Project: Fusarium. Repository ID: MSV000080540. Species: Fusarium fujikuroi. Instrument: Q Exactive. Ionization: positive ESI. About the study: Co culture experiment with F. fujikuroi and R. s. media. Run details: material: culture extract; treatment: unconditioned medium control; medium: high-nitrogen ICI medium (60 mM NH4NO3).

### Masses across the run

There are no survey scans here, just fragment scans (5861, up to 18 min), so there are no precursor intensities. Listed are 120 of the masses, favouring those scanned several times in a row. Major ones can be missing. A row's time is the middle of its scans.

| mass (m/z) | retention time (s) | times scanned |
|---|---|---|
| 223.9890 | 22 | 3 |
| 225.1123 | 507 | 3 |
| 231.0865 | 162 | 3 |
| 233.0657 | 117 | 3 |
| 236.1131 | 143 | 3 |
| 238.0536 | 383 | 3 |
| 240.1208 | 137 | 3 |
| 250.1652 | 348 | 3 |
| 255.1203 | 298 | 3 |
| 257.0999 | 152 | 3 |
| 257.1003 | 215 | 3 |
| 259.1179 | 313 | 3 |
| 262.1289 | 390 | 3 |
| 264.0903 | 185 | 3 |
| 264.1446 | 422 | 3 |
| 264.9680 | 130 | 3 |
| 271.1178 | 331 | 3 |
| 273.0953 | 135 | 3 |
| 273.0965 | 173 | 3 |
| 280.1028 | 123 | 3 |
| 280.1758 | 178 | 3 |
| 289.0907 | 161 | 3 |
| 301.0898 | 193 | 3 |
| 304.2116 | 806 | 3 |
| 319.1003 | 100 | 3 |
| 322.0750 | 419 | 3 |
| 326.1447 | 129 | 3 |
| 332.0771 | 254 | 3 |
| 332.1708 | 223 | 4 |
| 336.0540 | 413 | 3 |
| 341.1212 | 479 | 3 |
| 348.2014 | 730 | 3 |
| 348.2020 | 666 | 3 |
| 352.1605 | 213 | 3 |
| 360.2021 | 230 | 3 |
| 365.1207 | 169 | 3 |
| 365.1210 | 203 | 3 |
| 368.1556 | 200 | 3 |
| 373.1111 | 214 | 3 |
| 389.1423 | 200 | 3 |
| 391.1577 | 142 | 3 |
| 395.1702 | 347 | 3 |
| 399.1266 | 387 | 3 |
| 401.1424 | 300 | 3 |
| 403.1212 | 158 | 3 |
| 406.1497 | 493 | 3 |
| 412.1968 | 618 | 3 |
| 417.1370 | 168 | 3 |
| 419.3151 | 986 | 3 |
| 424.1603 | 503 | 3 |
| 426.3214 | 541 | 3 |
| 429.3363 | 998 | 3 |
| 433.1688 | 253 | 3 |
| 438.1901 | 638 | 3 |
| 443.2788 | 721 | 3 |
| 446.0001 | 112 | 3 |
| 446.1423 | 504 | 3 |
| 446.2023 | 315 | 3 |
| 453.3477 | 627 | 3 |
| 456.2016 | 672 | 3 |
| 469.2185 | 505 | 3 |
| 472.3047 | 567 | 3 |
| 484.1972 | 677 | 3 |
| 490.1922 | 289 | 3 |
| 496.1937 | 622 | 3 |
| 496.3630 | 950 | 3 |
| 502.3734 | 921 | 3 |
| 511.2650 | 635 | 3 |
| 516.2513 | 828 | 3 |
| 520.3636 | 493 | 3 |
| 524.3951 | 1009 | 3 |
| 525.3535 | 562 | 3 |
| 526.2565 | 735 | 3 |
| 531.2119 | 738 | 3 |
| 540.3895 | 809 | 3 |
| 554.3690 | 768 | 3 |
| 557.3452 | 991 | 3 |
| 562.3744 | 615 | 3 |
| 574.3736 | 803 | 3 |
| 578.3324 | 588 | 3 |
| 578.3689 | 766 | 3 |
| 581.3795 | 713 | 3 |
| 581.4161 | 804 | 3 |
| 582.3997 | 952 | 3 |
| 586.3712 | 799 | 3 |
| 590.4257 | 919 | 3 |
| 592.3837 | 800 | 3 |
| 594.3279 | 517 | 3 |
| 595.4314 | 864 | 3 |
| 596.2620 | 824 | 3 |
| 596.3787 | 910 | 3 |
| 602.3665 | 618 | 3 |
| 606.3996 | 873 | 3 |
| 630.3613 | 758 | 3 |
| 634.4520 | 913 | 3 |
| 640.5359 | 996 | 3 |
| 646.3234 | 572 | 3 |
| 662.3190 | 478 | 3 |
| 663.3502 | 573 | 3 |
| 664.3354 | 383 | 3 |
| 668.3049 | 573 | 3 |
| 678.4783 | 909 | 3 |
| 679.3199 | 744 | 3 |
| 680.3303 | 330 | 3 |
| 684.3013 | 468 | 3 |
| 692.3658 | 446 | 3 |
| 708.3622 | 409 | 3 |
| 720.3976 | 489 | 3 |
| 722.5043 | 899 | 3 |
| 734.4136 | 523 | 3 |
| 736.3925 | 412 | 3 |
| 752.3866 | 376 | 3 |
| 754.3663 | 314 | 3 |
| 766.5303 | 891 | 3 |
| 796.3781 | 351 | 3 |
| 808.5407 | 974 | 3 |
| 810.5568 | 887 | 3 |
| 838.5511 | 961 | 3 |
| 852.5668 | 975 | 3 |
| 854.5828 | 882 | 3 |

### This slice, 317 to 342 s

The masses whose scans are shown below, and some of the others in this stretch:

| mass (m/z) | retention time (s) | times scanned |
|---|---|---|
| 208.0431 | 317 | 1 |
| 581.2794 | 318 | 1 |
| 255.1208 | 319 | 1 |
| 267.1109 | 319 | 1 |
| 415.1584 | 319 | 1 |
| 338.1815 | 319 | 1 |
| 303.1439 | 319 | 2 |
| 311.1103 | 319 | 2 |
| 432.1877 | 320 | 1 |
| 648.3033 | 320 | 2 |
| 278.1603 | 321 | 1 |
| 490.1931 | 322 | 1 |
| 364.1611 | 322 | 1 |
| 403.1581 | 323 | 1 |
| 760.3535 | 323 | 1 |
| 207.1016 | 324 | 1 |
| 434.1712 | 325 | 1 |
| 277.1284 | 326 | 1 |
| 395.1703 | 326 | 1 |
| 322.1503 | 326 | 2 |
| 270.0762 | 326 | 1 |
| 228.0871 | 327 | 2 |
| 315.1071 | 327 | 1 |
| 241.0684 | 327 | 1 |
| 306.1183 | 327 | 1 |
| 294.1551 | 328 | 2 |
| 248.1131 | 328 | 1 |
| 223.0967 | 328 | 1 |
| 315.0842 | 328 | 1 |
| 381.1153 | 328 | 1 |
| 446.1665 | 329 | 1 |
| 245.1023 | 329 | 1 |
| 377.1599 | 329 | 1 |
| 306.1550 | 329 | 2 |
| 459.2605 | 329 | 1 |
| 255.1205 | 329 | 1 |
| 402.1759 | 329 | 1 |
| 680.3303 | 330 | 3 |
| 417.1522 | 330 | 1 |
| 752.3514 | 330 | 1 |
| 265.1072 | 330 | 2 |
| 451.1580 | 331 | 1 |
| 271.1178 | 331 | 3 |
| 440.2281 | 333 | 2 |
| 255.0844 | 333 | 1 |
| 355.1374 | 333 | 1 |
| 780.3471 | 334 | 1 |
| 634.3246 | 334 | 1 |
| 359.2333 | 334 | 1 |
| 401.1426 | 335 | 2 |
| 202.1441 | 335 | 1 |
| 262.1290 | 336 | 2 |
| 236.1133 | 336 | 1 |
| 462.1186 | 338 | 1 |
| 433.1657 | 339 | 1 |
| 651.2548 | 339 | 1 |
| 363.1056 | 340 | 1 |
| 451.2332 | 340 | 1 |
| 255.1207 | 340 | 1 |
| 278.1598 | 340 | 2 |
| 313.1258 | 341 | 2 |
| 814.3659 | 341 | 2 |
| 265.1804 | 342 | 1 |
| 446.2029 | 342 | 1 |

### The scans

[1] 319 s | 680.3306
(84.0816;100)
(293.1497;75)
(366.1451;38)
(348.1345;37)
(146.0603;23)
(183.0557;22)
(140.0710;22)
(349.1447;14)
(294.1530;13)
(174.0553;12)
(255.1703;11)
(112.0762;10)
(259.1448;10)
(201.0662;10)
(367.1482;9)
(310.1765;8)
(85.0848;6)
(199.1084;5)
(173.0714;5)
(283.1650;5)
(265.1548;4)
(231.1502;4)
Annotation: Low-mass fragments fit 140.0710 C7H10NO2+, 112.0762 C6H10NO+, 84.0816 C5H10N+. Possible markers: 84.0816 (lysine or pipecolate immonium).

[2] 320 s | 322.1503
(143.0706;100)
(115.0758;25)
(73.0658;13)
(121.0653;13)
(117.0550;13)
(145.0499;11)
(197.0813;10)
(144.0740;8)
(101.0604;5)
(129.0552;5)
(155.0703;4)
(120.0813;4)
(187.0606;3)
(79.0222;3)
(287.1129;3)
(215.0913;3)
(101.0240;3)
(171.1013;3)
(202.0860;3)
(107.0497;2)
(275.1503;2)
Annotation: Ion formula probably C13H24NO8+. (p = 0.55).
Fragment ions: 73.0658 = C4H9O+ | 101.0604 = C5H9O2+ | 115.0758 = C6H11O2+ | 117.0550 = C5H9O3+ | 121.0653 = C8H9O+ | 129.0552 = C6H9O3+ | 145.0499 = C6H9O4+ | 155.0703 = C8H11O3+ | 197.0813 = C10H13O4+

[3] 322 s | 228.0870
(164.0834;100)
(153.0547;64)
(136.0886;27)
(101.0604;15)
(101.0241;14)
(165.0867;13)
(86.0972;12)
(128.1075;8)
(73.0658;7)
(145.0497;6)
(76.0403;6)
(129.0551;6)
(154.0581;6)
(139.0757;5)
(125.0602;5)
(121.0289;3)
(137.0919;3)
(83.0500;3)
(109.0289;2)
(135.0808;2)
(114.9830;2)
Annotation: Mass differences fit C2H5NO2 to 153.0547. Tentative formulas, best first: C10H14NO5+, score 0.57. If right, neutral C10H13NO5, [M+H]+. Under C10H14NO5+: fragment formulas: 153.0547 C8H9O3+, 145.0497 C6H9O4+, 139.0757 C8H11O2+, 129.0551 C6H9O3+, 128.1075 C7H14NO+, 125.0602 C7H9O2+, 101.0604 C5H9O2+, 101.0241 C4H5O3+, 76.0403 C2H6NO2+, 73.0658 C4H9O+.

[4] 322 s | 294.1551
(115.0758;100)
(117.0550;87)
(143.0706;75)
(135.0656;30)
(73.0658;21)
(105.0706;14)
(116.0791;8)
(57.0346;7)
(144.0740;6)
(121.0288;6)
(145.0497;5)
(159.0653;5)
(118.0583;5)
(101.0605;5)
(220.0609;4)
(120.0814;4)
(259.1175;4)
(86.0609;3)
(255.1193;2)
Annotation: C12H24NO7+; most likely C12H20O7 as [M+NH4]+. No structure assigned. (p = 0.92).
Fragment ions: 57.0346 = C3H5O+ | 73.0658 = C4H9O+ | 101.0605 = C5H9O2+ | 105.0706 = C8H9+ | 115.0758 = C6H11O2+ | 117.0550 = C5H9O3+ | 121.0288 = C7H5O2+ | 135.0656 = C5H11O4+ | 145.0497 = C6H9O4+ | 159.0653 = C7H11O4+

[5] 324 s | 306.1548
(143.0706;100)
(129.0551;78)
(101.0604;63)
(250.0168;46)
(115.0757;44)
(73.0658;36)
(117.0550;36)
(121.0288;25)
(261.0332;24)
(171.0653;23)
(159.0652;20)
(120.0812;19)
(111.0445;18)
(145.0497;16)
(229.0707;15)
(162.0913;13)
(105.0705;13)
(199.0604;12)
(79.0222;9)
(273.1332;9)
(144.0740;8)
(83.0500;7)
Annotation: Ion formula probably C13H24NO7+. (p = 0.59).
Fragment ions: 73.0658 = C4H9O+ | 83.0500 = C5H7O+ | 101.0604 = C5H9O2+ | 105.0705 = C8H9+ | 111.0445 = C6H7O2+ | 115.0757 = C6H11O2+ | 117.0550 = C5H9O3+ | 121.0288 = C7H5O2+ | 129.0551 = C6H9O3+ | 145.0497 = C6H9O4+ | 159.0652 = C7H11O4+ | 162.0913 = C10H12NO+ | 171.0653 = C8H11O4+ | 229.0707 = C10H13O6+

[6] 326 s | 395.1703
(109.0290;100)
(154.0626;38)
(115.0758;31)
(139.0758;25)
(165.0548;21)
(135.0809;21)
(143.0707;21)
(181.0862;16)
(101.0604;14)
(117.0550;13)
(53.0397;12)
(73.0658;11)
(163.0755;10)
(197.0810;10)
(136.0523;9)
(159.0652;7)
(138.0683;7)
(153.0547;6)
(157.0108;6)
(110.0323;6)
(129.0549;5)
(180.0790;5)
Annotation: C20H27O8+; most likely C20H26O8 as [M+H]+. No structure assigned. This ion alone may not settle the call. (p = 0.85).
Fragment ions: 53.0397 = C4H5+ | 73.0658 = C4H9O+ | 101.0604 = C5H9O2+ | 109.0290 = C6H5O2+ | 115.0758 = C6H11O2+ | 117.0550 = C5H9O3+ | 129.0549 = C6H9O3+ | 135.0809 = C9H11O+ | 139.0758 = C8H11O2+ | 153.0547 = C8H9O3+ | 154.0626 = C8H10O3+• | 159.0652 = C7H11O4+ | 163.0755 = C10H11O2+ | 165.0548 = C9H9O3+ | 181.0862 = C10H13O3+ | 197.0810 = C10H13O4+

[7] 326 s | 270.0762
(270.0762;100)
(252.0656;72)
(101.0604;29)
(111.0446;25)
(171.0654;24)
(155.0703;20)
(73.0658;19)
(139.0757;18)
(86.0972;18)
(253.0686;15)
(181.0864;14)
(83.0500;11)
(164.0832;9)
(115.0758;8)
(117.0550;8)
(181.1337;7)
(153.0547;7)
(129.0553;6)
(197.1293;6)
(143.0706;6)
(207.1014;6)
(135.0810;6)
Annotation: The ion is best explained as C15H12NO4+.
Fragment ions: 83.0500 = C5H7O+ | 111.0446 = C6H7O2+ | 252.0656 = C15H10NO3+ (H2O lost) | 270.0762 = C15H12NO4+ (precursor)

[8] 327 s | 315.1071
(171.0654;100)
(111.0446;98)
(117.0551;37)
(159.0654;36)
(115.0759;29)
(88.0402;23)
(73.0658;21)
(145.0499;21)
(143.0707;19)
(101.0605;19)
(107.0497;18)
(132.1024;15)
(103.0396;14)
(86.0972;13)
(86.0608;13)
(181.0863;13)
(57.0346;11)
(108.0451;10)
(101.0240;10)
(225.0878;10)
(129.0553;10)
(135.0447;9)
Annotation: Low-mass fragments fit 132.1024 C6H14NO2+, 129.0553 C6H9O3+, 117.0551 C5H9O3+, 115.0759 C6H11O2+, 111.0446 C6H7O2+, 108.0451 C6H6NO+, 107.0497 C7H7O+, 103.0396 C4H7O3+, 101.0605 C5H9O2+, 101.0240 C4H5O3+, 88.0402 C3H6NO2+, 86.0972 C5H12N+, 86.0608 C4H8NO+, 73.0658 C4H9O+.

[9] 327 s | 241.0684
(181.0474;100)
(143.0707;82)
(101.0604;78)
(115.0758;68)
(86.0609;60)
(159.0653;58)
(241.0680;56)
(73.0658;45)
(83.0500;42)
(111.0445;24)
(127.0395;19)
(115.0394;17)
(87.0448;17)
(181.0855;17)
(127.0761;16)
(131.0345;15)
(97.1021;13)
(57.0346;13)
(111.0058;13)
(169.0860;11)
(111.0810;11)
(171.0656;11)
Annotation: C9H14NaO6+; most likely C9H14O6 as [M+Na]+. No structure assigned. This scan alone may not settle the call. (p = 0.72).
Fragment ions: 57.0346 = C3H5O+ | 73.0658 = C4H9O+ | 83.0500 = C5H7O+ | 87.0448 = C4H7O2+ | 101.0604 = C5H9O2+ | 111.0058 = C3H4NaO3+ | 111.0445 = C6H7O2+ | 111.0810 = C7H11O+ | 115.0394 = C5H7O3+ | 115.0758 = C6H11O2+ | 127.0395 = C6H7O3+ | 127.0761 = C7H11O2+ | 131.0345 = C5H7O4+ | 159.0653 = C7H11O4+ (C2H3NaO2 lost) | 171.0656 = C8H11O4+ (CH3NaO2 lost) | 181.0474 = C7H10NaO4+ (C2H4O2 lost) | 241.0680 = C9H14NaO6+ (precursor)

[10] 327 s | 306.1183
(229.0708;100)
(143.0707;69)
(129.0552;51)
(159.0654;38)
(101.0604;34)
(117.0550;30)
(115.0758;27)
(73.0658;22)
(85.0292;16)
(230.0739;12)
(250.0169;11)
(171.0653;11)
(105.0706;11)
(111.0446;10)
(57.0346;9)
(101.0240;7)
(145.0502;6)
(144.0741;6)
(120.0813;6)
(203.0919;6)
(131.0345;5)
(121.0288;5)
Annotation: Ion formula probably C12H20NO8+. (p = 0.78).
Fragment ions: 57.0346 = C3H5O+ | 73.0658 = C4H9O+ | 85.0292 = C4H5O2+ | 101.0240 = C4H5O3+ | 101.0604 = C5H9O2+ | 105.0706 = C8H9+ | 111.0446 = C6H7O2+ | 115.0758 = C6H11O2+ | 117.0550 = C5H9O3+ | 120.0813 = C8H10N+ | 121.0288 = C7H5O2+ | 129.0552 = C6H9O3+ | 131.0345 = C5H7O4+ | 145.0502 = C6H9O4+ | 159.0654 = C7H11O4+ | 171.0653 = C8H11O4+ | 203.0919 = C9H15O5+ | 229.0708 = C10H13O6+ (C2H7NO2 lost)

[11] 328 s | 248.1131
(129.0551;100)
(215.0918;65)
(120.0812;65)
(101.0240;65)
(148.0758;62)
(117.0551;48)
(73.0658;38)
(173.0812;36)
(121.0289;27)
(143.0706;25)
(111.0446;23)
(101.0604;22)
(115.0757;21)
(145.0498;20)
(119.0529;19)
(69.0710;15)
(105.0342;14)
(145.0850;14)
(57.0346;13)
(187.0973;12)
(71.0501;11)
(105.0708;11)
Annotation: Ion formula probably C10H18NO6+. This scan alone may not settle the call. (p = 0.77).
Fragment ions: 69.0710 = C5H9+ | 71.0501 = C4H7O+ | 73.0658 = C4H9O+ | 101.0240 = C4H5O3+ | 101.0604 = C5H9O2+ | 105.0342 = C7H5O+ | 105.0708 = C8H9+ | 111.0446 = C6H7O2+ | 115.0757 = C6H11O2+ | 117.0551 = C5H9O3+ | 120.0812 = C8H10N+ | 121.0289 = C7H5O2+ | 129.0551 = C6H9O3+ | 145.0498 = C6H9O4+ | 148.0758 = C9H10NO+ | 173.0812 = C8H13O4+ (C2H5NO2 lost) | 187.0973 = C9H15O4+ (CH3NO2 lost)

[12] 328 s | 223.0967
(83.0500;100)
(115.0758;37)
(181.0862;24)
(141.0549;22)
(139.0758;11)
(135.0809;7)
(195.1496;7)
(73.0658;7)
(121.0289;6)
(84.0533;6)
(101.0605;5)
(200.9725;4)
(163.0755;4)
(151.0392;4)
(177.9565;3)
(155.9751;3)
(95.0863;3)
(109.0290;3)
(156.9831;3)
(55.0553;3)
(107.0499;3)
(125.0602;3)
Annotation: C12H15O4+; most likely C12H14O4 as [M+H]+. No structure assigned. (p = 0.82).
Fragment ions: 73.0658 = C4H9O+ | 83.0500 = C5H7O+ | 101.0605 = C5H9O2+ | 115.0758 = C6H11O2+ | 121.0289 = C7H5O2+ | 135.0809 = C9H11O+ (C3H4O3 lost) | 139.0758 = C8H11O2+ (C4H4O2 lost) | 141.0549 = C7H9O3+ (C5H6O lost) | 181.0862 = C10H13O3+ (C2H2O lost)

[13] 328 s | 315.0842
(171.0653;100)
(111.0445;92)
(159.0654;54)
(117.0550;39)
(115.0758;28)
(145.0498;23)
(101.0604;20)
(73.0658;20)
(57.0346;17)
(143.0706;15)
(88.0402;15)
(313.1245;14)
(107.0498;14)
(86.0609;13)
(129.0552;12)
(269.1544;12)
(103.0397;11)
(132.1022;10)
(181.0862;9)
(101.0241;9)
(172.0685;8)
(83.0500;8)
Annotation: C12H20KO7+; most likely C12H20O7 as [M+K]+. No structure assigned. This ion alone may not settle the call. (p = 0.71).
Fragment ions: 57.0346 = C3H5O+ | 73.0658 = C4H9O+ | 83.0500 = C5H7O+ | 101.0241 = C4H5O3+ | 101.0604 = C5H9O2+ | 103.0397 = C4H7O3+ | 107.0498 = C7H7O+ | 111.0445 = C6H7O2+ | 115.0758 = C6H11O2+ | 117.0550 = C5H9O3+ | 129.0552 = C6H9O3+ | 145.0498 = C6H9O4+ | 159.0654 = C7H11O4+ | 171.0653 = C8H11O4+ | 181.0862 = C10H13O3+

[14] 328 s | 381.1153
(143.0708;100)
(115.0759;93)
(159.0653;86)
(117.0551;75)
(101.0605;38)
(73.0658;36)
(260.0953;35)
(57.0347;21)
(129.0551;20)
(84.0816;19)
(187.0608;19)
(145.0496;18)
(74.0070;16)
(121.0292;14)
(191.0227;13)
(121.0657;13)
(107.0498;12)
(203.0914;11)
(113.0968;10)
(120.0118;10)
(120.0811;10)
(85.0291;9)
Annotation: Low-mass fragments fit 129.0551 C6H9O3+, 121.0657 C8H9O+, 120.0811 C8H10N+, 117.0551 C5H9O3+, 115.0759 C6H11O2+, 113.0968 C7H13O+, 107.0498 C7H7O+, 101.0605 C5H9O2+, 85.0291 C4H5O2+, 84.0816 C5H10N+. Possible markers: 84.0816 (lysine or pipecolate immonium).

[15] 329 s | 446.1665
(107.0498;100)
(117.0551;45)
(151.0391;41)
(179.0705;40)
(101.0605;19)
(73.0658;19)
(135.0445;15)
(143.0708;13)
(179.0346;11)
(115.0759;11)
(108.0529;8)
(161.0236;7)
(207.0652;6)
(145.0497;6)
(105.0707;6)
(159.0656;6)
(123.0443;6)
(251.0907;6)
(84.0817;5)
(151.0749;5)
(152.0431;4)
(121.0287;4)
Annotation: Low-mass fragments fit 123.0443 C7H7O2+, 117.0551 C5H9O3+, 115.0759 C6H11O2+, 107.0498 C7H7O+, 105.0707 C8H9+, 101.0605 C5H9O2+.

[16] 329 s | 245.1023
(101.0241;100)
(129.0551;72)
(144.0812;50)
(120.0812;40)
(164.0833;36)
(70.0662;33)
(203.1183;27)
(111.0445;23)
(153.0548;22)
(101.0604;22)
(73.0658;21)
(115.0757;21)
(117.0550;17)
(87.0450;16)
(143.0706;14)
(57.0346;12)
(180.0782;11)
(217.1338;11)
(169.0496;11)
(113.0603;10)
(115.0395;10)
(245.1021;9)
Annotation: Mass differences fit C5H8O4 to 113.0603. Low-mass fragments fit 144.0812 C10H10N+, 129.0551 C6H9O3+, 120.0812 C8H10N+, 117.0550 C5H9O3+, 115.0757 C6H11O2+, 115.0395 C5H7O3+, 113.0603 C6H9O2+, 111.0445 C6H7O2+, 101.0604 C5H9O2+, 101.0241 C4H5O3+, 87.0450 C4H7O2+. Possible markers: 120.0812 (phenylalanine immonium).

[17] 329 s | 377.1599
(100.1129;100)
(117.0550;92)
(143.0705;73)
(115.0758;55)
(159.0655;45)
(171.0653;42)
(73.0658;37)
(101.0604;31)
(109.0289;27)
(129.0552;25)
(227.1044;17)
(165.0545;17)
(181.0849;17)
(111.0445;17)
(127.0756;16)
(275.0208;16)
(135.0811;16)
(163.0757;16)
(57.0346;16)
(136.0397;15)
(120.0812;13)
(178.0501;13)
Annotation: Low-mass fragments fit 135.0811 C9H11O+, 129.0552 C6H9O3+, 120.0812 C8H10N+, 117.0550 C5H9O3+, 115.0758 C6H11O2+, 111.0445 C6H7O2+, 109.0289 C6H5O2+, 101.0604 C5H9O2+, 100.1129 C6H14N+. Tentative formulas, best first: C17H27N2NaO4P+, score 0.08.

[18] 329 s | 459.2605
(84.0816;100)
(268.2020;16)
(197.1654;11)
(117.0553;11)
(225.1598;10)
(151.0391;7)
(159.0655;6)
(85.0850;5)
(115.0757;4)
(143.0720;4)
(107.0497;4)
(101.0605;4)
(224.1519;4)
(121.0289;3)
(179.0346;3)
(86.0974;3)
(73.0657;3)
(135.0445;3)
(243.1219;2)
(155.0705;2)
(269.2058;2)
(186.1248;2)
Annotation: Low-mass fragments fit 117.0553 C5H9O3+, 84.0816 C5H10N+. Possible markers: 84.0816 (lysine or pipecolate immonium).

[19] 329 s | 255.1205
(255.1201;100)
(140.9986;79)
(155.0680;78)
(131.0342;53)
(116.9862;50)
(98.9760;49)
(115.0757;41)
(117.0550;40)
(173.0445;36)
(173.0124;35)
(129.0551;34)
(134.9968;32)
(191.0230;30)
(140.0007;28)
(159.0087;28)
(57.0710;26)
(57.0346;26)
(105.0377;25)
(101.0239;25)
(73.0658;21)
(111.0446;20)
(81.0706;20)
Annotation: Low-mass fragments fit 129.0551 C6H9O3+, 117.0550 C5H9O3+, 115.0757 C6H11O2+, 101.0239 C4H5O3+, 81.0706 C6H9+.

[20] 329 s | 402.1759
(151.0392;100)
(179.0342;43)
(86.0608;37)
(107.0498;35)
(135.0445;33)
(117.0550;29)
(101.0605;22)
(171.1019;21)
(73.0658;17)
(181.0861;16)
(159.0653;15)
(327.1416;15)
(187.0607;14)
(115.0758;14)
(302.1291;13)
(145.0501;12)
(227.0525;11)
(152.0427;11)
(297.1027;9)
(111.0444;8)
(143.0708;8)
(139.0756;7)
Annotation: Low-mass fragments fit 117.0550 C5H9O3+, 115.0758 C6H11O2+, 111.0444 C6H7O2+, 107.0498 C7H7O+, 101.0605 C5H9O2+, 86.0608 C4H8NO+.

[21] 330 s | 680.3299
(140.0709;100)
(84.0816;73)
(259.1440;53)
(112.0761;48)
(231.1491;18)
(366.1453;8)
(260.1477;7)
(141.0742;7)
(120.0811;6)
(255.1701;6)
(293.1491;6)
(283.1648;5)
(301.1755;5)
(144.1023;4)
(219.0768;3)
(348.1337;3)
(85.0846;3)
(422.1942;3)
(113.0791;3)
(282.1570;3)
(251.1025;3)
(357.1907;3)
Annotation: Low-mass fragments fit 140.0709 C7H10NO2+, 120.0811 C8H10N+, 112.0761 C6H10NO+, 84.0816 C5H10N+. Possible markers: 84.0816 (lysine or pipecolate immonium).

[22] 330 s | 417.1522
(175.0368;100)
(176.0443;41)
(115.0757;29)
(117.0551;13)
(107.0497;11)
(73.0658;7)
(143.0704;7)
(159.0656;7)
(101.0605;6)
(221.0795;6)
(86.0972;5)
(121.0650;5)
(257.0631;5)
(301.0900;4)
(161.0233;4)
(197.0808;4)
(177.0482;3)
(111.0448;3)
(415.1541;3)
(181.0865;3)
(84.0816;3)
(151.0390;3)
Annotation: Comes out with scan 6, and together they fit one molecule, C20H26O8, as [M+H]+ there and [M+Na]+ here. The ion is then C20H26NaO8+.
Fragment ions: 73.0658 = C4H9O+ | 101.0605 = C5H9O2+ | 107.0497 = C7H7O+ | 115.0757 = C6H11O2+ | 117.0551 = C5H9O3+ | 121.0650 = C8H9O+ | 159.0656 = C7H11O4+ | 161.0233 = C9H5O3+ | 175.0368 = C8H8NaO3+ | 176.0443 = C8H9NaO3+• | 197.0808 = C10H13O4+ | 221.0795 = C10H14NaO4+ | 257.0631 = C9H14NaO7+ | 301.0900 = C11H18NaO8+

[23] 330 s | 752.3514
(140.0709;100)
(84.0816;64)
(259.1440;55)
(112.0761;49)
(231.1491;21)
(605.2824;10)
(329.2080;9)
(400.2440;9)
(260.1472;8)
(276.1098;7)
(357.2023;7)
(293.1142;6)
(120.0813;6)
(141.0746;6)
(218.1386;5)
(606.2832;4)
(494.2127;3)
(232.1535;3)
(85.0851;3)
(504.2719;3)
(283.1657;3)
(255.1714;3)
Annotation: Low-mass fragments fit 140.0709 C7H10NO2+, 120.0813 C8H10N+, 112.0761 C6H10NO+, 84.0816 C5H10N+. Possible markers: 84.0816 (lysine or pipecolate immonium).

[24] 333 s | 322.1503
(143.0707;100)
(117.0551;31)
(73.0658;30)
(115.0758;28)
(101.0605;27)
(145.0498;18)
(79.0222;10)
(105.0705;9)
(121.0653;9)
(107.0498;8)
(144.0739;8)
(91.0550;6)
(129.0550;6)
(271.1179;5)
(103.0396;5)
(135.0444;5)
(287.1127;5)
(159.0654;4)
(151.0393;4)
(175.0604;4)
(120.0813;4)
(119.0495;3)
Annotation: Ion formula probably C13H24NO8+. (p = 0.75).
Fragment ions: 73.0658 = C4H9O+ | 91.0550 = C7H7+ | 101.0605 = C5H9O2+ | 103.0396 = C4H7O3+ | 105.0705 = C8H9+ | 107.0498 = C7H7O+ | 115.0758 = C6H11O2+ | 117.0551 = C5H9O3+ | 121.0653 = C8H9O+ | 129.0550 = C6H9O3+ | 135.0444 = C8H7O2+ | 145.0498 = C6H9O4+ | 159.0654 = C7H11O4+ | 287.1127 = C13H19O7+ (H2O + NH3 lost)

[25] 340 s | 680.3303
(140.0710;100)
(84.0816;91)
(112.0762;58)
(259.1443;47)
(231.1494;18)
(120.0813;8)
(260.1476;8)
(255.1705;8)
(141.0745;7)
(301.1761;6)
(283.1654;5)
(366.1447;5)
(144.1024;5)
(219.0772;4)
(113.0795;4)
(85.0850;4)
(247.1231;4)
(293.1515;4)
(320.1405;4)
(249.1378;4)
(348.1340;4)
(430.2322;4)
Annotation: Low-mass fragments fit 144.1024 C7H14NO2+, 140.0710 C7H10NO2+, 120.0813 C8H10N+, 112.0762 C6H10NO+, 84.0816 C5H10N+. Possible markers: 84.0816 (lysine or pipecolate immonium).

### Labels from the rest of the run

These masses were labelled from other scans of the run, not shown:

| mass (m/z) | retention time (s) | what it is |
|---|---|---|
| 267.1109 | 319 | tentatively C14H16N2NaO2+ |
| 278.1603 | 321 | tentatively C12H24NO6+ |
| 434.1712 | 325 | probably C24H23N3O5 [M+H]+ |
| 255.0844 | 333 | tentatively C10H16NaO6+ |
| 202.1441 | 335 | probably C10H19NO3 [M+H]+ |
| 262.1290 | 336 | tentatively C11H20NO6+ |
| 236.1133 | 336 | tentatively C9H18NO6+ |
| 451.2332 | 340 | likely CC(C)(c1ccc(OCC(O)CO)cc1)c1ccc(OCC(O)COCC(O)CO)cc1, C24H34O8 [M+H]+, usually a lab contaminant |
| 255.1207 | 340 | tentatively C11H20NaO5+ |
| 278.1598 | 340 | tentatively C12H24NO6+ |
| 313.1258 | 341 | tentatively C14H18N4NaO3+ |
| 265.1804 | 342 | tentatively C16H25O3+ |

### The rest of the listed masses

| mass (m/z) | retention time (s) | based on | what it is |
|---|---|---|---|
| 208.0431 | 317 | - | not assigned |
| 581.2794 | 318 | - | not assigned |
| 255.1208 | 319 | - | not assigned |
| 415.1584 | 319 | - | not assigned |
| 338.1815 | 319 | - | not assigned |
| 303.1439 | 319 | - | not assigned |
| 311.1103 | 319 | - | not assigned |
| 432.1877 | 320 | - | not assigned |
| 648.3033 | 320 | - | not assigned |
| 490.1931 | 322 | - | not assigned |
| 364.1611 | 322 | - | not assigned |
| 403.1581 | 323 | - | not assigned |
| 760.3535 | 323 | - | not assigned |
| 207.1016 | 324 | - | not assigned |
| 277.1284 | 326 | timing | probably [M+H]+ of the molecule that gives 315.0842 (C12H20O7) |
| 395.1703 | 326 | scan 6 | probably C20H26O8 [M+H]+ |
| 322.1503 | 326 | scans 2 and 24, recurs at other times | tentatively C13H24NO8+ (perhaps background, or a peak's tail) |
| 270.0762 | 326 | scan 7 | C15H12NO4+ |
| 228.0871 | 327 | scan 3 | not assigned |
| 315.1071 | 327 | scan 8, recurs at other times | not assigned (perhaps background, or a peak's tail) |
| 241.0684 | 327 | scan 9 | probably C9H14O6 [M+Na]+ |
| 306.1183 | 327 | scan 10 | tentatively C12H20NO8+ |
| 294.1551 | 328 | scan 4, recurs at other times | probably C12H20O7 [M+NH4]+ (perhaps background, or a peak's tail) |
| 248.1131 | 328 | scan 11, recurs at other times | tentatively C10H18NO6+ (perhaps background, or a peak's tail) |
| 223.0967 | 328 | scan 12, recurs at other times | probably C12H14O4 [M+H]+ (perhaps background, or a peak's tail) |
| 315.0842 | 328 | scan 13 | probably C12H20O7 [M+K]+ |
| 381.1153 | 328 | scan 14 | not assigned |
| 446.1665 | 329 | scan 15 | not assigned |
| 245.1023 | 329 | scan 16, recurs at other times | not assigned (perhaps background, or a peak's tail) |
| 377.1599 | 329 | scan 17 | not assigned |
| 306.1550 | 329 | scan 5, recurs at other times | tentatively C13H24NO7+ (perhaps background, or a peak's tail) |
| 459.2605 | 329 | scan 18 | not assigned |
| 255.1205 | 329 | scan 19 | not assigned |
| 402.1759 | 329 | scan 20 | not assigned |
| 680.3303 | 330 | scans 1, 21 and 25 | not assigned |
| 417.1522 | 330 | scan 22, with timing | probably [M+Na]+ of the molecule that gives 395.1703 (C20H26O8) |
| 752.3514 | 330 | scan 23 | not assigned |
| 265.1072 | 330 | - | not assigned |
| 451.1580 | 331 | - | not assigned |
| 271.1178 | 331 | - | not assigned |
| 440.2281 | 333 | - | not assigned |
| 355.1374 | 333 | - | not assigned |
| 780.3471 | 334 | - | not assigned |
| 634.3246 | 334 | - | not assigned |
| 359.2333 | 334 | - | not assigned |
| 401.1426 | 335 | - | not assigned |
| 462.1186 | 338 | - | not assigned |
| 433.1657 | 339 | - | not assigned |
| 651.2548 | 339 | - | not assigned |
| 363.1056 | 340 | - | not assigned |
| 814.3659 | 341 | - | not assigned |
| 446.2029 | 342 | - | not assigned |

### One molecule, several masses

- At 326 s, 2 masses probably come from one molecule, C20H26O8: 395.1703 [M+H]+ and 417.1522 [M+Na]+.
- At 328 s, 2 masses probably come from one molecule, C12H20O7: 315.0842 [M+K]+ and 277.1284 [M+H]+.